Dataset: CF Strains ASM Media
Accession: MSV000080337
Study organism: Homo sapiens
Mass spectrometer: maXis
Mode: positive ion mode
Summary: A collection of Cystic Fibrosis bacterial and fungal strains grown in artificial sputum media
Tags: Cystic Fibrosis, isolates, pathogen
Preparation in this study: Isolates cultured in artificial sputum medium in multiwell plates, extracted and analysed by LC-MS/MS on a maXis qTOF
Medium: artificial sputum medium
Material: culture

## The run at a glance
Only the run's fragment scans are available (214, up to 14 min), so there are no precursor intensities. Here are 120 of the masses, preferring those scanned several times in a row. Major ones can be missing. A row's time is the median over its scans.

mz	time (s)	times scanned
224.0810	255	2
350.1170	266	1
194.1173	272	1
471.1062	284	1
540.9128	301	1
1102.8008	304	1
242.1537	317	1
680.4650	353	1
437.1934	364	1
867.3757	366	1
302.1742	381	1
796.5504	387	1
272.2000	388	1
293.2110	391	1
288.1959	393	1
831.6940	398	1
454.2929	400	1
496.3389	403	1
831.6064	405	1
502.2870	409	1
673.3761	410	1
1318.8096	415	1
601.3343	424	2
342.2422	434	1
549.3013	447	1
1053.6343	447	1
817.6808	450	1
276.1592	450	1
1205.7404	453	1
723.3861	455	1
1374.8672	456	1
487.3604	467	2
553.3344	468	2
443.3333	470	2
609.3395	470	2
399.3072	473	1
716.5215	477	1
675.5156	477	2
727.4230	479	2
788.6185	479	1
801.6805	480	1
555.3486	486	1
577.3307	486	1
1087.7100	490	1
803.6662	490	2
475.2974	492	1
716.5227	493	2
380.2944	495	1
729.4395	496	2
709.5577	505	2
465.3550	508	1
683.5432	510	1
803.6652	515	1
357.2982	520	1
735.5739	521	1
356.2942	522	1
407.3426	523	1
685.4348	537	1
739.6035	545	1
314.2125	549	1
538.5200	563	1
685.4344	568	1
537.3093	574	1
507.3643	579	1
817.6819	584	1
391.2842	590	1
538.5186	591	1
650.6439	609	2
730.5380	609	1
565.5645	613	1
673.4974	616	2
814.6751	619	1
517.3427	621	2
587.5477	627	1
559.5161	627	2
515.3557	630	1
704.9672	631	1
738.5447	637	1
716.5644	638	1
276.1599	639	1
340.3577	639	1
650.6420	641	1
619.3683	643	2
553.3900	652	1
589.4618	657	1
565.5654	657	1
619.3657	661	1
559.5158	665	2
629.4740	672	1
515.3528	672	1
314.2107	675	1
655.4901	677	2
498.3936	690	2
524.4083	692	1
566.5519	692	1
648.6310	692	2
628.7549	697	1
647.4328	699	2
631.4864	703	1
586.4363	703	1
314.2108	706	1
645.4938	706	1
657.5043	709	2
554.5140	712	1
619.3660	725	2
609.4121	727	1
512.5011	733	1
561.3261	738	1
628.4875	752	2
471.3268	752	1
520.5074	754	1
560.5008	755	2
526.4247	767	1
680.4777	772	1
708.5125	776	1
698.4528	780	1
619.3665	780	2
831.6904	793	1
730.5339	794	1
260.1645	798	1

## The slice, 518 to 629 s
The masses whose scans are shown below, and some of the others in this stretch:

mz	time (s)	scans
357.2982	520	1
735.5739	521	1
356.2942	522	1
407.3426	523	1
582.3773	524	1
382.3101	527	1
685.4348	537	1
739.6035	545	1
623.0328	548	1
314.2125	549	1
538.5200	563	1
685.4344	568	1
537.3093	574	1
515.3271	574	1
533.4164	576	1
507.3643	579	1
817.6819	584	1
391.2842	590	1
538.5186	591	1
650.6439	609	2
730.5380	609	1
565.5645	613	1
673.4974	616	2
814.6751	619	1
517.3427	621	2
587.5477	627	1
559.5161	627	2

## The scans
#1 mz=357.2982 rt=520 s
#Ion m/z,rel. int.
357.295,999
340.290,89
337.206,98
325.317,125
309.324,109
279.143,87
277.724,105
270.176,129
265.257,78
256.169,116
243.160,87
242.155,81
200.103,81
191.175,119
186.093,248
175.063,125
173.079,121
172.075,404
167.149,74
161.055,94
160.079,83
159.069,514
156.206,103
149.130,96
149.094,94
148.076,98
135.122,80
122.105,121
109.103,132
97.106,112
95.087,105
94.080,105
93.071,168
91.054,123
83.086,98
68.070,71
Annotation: Tentative composition C21H41O4+. This scan alone may not settle the call.

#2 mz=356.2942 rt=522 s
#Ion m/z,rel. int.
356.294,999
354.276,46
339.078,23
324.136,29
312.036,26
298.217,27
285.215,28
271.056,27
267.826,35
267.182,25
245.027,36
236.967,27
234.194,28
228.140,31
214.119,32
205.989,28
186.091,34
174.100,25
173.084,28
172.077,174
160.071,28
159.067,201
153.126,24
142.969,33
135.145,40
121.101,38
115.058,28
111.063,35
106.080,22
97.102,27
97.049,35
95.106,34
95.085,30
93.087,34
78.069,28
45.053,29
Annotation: Tentative composition C24H38NO+.

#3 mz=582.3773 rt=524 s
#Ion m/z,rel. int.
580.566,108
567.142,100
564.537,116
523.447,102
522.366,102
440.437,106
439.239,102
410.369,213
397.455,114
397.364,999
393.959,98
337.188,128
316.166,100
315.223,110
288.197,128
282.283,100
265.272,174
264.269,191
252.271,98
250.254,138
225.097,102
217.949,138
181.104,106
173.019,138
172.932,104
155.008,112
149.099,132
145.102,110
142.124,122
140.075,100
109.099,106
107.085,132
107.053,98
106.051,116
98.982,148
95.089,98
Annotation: Tentative composition C28H57NO9P+.

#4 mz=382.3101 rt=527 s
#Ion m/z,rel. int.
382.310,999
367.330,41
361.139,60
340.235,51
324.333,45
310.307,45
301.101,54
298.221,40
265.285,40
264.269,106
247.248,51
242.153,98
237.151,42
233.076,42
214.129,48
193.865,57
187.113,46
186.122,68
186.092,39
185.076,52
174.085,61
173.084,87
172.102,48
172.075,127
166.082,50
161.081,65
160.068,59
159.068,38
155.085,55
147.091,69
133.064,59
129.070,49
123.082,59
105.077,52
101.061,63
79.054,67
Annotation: Low-mass fragments fit 155.085 C12H11+, 129.070 C10H9+, 101.061 C5H9O2+.

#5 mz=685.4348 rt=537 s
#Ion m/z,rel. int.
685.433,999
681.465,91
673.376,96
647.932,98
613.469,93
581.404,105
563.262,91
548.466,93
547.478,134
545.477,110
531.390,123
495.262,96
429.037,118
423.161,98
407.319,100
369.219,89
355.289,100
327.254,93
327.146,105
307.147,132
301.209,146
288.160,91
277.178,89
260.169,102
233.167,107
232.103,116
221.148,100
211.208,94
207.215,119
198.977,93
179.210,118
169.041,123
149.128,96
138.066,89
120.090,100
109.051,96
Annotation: Ion formula C42H63NaO4P+; adduct and structure open. This ion alone may not settle the call.

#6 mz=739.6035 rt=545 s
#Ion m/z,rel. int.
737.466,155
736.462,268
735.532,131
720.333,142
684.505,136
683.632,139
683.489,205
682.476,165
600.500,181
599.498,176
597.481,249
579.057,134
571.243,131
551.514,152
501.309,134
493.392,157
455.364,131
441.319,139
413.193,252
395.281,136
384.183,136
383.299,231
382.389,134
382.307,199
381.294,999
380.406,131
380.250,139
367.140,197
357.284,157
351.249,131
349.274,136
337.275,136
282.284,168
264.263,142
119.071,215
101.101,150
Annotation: Ion formula C42H84NaO8+; adduct and structure open. This scan alone may not settle the call. Much of the strong signal is not assigned to this ion.

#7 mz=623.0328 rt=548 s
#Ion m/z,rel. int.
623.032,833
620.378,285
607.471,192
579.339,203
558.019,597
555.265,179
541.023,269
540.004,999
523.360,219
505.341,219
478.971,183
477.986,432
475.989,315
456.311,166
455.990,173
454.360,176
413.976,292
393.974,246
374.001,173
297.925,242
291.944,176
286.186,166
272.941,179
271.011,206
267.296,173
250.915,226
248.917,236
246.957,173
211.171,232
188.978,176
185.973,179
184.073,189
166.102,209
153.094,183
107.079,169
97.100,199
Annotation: Low-mass fragments fit 97.100 C7H13+.

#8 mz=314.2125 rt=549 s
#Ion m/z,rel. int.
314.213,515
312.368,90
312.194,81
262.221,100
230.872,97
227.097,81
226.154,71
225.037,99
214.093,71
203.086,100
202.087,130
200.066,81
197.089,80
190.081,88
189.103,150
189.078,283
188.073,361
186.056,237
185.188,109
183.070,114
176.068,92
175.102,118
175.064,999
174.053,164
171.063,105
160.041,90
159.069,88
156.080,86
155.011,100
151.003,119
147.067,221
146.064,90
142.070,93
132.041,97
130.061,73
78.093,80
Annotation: C20H28NO2+; most likely C20H27NO2 as [M+H]+. No structure assigned. Likely class: Quinolines and derivatives.
Peaks:
314.213 C20H28NO2+ (precursor)
202.087 C12H12NO2+
186.056 C11H8NO2+
160.041 C9H6NO2+
156.080 C11H10N+
Structure candidates for C20H27NO2 [M+H]+, most likely first:
1-hydroxy-2-[(Z)-undec-4-enyl]quinolin-4-one, CCCCCCC=CCCCc1cc(=O)c2ccccc2n1O, p=18%
1-methoxy-3-methyl-2-[(E)-non-2-enyl]quinolin-4-one, CCCCCCC=CCc1c(C)c(=O)c2ccccc2n1OC, p=5%
other, p=77%

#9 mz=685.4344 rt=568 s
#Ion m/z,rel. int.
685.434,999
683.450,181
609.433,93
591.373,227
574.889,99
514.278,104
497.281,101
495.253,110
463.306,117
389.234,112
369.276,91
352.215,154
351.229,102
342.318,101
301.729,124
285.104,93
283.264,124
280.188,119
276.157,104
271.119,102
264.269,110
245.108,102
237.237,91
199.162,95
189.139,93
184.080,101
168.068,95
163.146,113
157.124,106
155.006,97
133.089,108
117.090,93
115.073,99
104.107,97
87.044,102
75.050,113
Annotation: Ion formula C42H63NaO4P+; adduct and structure open. This ion alone may not settle the call.

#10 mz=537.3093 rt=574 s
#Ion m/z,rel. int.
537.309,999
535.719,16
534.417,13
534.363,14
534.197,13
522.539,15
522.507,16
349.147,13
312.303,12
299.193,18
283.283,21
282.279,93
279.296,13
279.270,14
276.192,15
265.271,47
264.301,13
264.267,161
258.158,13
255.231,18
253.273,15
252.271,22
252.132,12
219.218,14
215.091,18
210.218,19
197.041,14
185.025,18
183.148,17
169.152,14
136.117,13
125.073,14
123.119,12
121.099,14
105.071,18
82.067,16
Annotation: Tentative composition C33H42N2NaO3+. This ion alone may not settle the call.

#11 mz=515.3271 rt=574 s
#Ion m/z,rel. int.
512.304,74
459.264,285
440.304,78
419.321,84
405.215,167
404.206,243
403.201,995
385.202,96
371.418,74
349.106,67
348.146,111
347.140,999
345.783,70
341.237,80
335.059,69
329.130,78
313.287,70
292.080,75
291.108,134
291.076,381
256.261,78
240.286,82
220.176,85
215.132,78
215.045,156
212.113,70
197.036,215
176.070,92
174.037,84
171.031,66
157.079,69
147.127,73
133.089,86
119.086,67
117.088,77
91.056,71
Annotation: C31H48O4P+; most likely C31H47O4P as [M+H]+. No structure assigned.
Peaks:
459.264 C27H40O4P+ loss of C4H8
403.201 C23H32O4P+
347.140 C19H24O4P+
329.130 C19H22O3P+
313.287 C23H37+
291.076 C15H16O4P+
215.045 C9H12O4P+
197.036 C9H10O3P+
119.086 C9H11+
Structure candidates for C31H47O4P [M+H]+, most likely first:
CC(=O)CP(=O)(Oc1ccc(C(C)(C)C)cc1C(C)(C)C)Oc1ccc(C(C)(C)C)cc1C(C)(C)C (in silico), p=6%
CC(C)(C)c1cc2c(c(C(C)(C)C)c1)OP(=O)(O)Oc1c(cc(C(C)(C)C)cc1C(C)(C)C)CCC2, p=6%
other, p=88%

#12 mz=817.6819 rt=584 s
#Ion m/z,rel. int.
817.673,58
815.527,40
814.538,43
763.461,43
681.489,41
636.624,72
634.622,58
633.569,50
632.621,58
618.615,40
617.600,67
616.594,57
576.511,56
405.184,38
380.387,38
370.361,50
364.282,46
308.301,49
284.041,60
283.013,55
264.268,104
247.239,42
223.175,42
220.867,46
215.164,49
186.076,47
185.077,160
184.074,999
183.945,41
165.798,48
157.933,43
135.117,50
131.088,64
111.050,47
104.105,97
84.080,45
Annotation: Tentative composition C46H94N2O7P+.
Peaks:
817.673 C46H94N2O7P+ (precursor)
576.511 C33H71NO4P+
264.268 C18H34N+
247.239 C13H31N2O2+
215.164 C12H23O3+
184.074 C5H15NO4P+
135.117 C10H15+
84.080 C5H10N+

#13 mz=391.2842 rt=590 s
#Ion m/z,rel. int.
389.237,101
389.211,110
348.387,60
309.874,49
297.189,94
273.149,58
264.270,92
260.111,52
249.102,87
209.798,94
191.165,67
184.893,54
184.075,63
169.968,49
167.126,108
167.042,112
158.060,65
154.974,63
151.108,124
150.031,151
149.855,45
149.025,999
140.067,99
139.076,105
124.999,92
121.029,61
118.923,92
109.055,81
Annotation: Ion formula C24H39O4+; adduct and structure open. Much of the strong signal is not assigned to this ion.

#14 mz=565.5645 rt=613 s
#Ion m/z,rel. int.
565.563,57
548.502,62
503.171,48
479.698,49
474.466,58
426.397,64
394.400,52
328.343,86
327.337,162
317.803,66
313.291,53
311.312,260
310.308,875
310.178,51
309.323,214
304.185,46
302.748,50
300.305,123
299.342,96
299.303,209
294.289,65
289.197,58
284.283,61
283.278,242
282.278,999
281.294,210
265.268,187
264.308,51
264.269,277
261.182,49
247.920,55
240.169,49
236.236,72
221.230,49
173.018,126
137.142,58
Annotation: [M+H]+ of C36H72N2O2; a weak lead is N-[2-(hexadecanoylamino)ethyl]octadecanamide, CCCCCCCCCCCCCCCCCC(=O)NCCNC(=O)CCCCCCCCCCCCCCC or something close to it.
Peaks:
565.563 C36H73N2O2+ (precursor)
327.337 C20H43N2O+
310.308 C20H40NO+
299.342 C19H43N2+
282.278 C18H36NO+
281.294 C18H37N2+
264.269 C18H34N+
236.236 C16H30N+

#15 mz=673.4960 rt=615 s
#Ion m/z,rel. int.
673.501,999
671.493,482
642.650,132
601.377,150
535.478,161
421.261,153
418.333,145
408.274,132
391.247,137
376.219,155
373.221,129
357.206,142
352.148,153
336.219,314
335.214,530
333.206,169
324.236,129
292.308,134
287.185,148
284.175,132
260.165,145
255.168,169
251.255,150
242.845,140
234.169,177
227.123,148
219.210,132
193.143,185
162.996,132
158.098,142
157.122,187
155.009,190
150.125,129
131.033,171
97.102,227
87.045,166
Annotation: Low-mass fragments fit 158.098 C11H12N+, 97.102 C7H13+, 87.045 C4H7O2+.

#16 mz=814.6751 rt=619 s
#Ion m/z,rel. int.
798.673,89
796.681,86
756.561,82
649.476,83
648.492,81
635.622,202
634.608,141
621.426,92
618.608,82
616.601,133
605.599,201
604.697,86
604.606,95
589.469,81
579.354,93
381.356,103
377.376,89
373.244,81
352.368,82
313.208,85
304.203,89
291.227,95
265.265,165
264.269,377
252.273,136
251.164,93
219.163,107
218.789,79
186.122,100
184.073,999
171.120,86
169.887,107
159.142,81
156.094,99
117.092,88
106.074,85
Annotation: Losses from the precursor: C6H12O6 to 634.608. Low-mass fragments fit 117.092 C6H13O2+.

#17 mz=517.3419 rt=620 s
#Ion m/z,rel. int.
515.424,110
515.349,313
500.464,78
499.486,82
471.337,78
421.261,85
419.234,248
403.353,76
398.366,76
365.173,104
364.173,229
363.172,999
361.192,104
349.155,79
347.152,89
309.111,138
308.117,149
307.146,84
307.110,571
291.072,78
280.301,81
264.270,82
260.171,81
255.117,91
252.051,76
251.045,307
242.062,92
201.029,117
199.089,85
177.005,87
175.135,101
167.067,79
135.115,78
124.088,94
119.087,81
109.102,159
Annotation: C31H50O4P+; most likely C31H49O4P as [M+H]+. No structure assigned. Likely class: Organic phosphoric acids and derivatives. This scan alone may not settle the call.
Peaks:
419.234 C24H36O4P+ loss of C7H14
363.172 C20H28O4P+
361.192 C21H30O3P+
349.155 C19H26O4P+
307.146 C17H24O3P+
307.110 C16H20O4P+
255.117 C20H15+
251.045 C12H12O4P+
109.102 C8H13+
Structure candidates for C31H49O4P [M+H]+, most likely first:
CC(C)OP(=O)(Oc1ccc(C(C)(C)C)cc1C(C)(C)C)Oc1ccc(C(C)(C)C)cc1C(C)(C)C (in silico), p=13%
CCCOP(=O)(Oc1ccc(C(C)(C)C)cc1C(C)(C)C)Oc1ccc(C(C)(C)C)cc1C(C)(C)C (in silico), p=6%
other, p=81%

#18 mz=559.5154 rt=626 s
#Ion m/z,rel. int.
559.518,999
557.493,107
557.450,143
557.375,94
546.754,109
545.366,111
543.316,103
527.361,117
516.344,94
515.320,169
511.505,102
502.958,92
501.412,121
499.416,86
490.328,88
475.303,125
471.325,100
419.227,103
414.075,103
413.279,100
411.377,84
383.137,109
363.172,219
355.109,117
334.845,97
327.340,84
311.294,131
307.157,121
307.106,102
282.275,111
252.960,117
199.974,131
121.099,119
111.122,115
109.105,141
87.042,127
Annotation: Tentative composition C34H68N2NaO2+. This ion alone may not settle the call. Much of the strong signal is not assigned to this ion.

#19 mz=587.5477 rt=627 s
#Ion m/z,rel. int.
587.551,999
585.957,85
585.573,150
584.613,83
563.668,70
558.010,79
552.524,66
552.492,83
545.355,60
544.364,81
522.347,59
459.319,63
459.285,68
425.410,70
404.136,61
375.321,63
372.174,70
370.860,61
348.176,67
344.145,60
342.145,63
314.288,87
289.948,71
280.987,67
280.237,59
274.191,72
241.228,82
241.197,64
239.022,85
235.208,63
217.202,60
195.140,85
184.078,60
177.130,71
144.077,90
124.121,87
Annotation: Ion formula C36H72N2NaO2+; adduct and structure open. This ion alone may not settle the call.

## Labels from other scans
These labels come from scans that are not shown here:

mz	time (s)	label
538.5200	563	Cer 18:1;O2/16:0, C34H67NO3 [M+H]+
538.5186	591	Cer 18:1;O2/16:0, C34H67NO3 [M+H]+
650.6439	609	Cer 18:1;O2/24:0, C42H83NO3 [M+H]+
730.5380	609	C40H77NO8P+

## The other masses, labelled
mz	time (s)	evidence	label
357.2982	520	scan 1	tentatively C21H41O4+
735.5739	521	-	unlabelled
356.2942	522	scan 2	tentatively C24H38NO+
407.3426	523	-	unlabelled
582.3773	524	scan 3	tentatively C28H57NO9P+
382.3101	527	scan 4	unlabelled
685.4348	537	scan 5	probably C42H63NaO4P+
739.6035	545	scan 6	probably C42H84NaO8+ (the spectrum may be mixed)
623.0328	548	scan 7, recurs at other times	unlabelled (perhaps background, or a peak's tail)
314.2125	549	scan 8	probably C20H27NO2 [M+H]+
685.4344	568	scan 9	probably C42H63NaO4P+
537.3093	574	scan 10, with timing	tentatively C33H42N2NaO3+, though it may just be [M+Na]+ of the molecule that gives 515.3271 (C31H47O4P)
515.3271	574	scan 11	probably C31H47O4P [M+H]+
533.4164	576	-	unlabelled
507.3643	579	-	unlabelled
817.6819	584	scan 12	tentatively C46H94N2O7P+
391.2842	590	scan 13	probably C24H39O4+ (the spectrum may be mixed)
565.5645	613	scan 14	tentatively N-[2-(hexadecanoylamino)ethyl]octadecanamide or an isomer, C36H72N2O2 [M+H]+, usually a lab contaminant
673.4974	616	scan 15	unlabelled
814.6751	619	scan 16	unlabelled
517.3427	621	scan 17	probably C31H49O4P [M+H]+
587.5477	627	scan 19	probably C36H72N2NaO2+
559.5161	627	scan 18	tentatively C34H68N2NaO2+ (the spectrum may be mixed)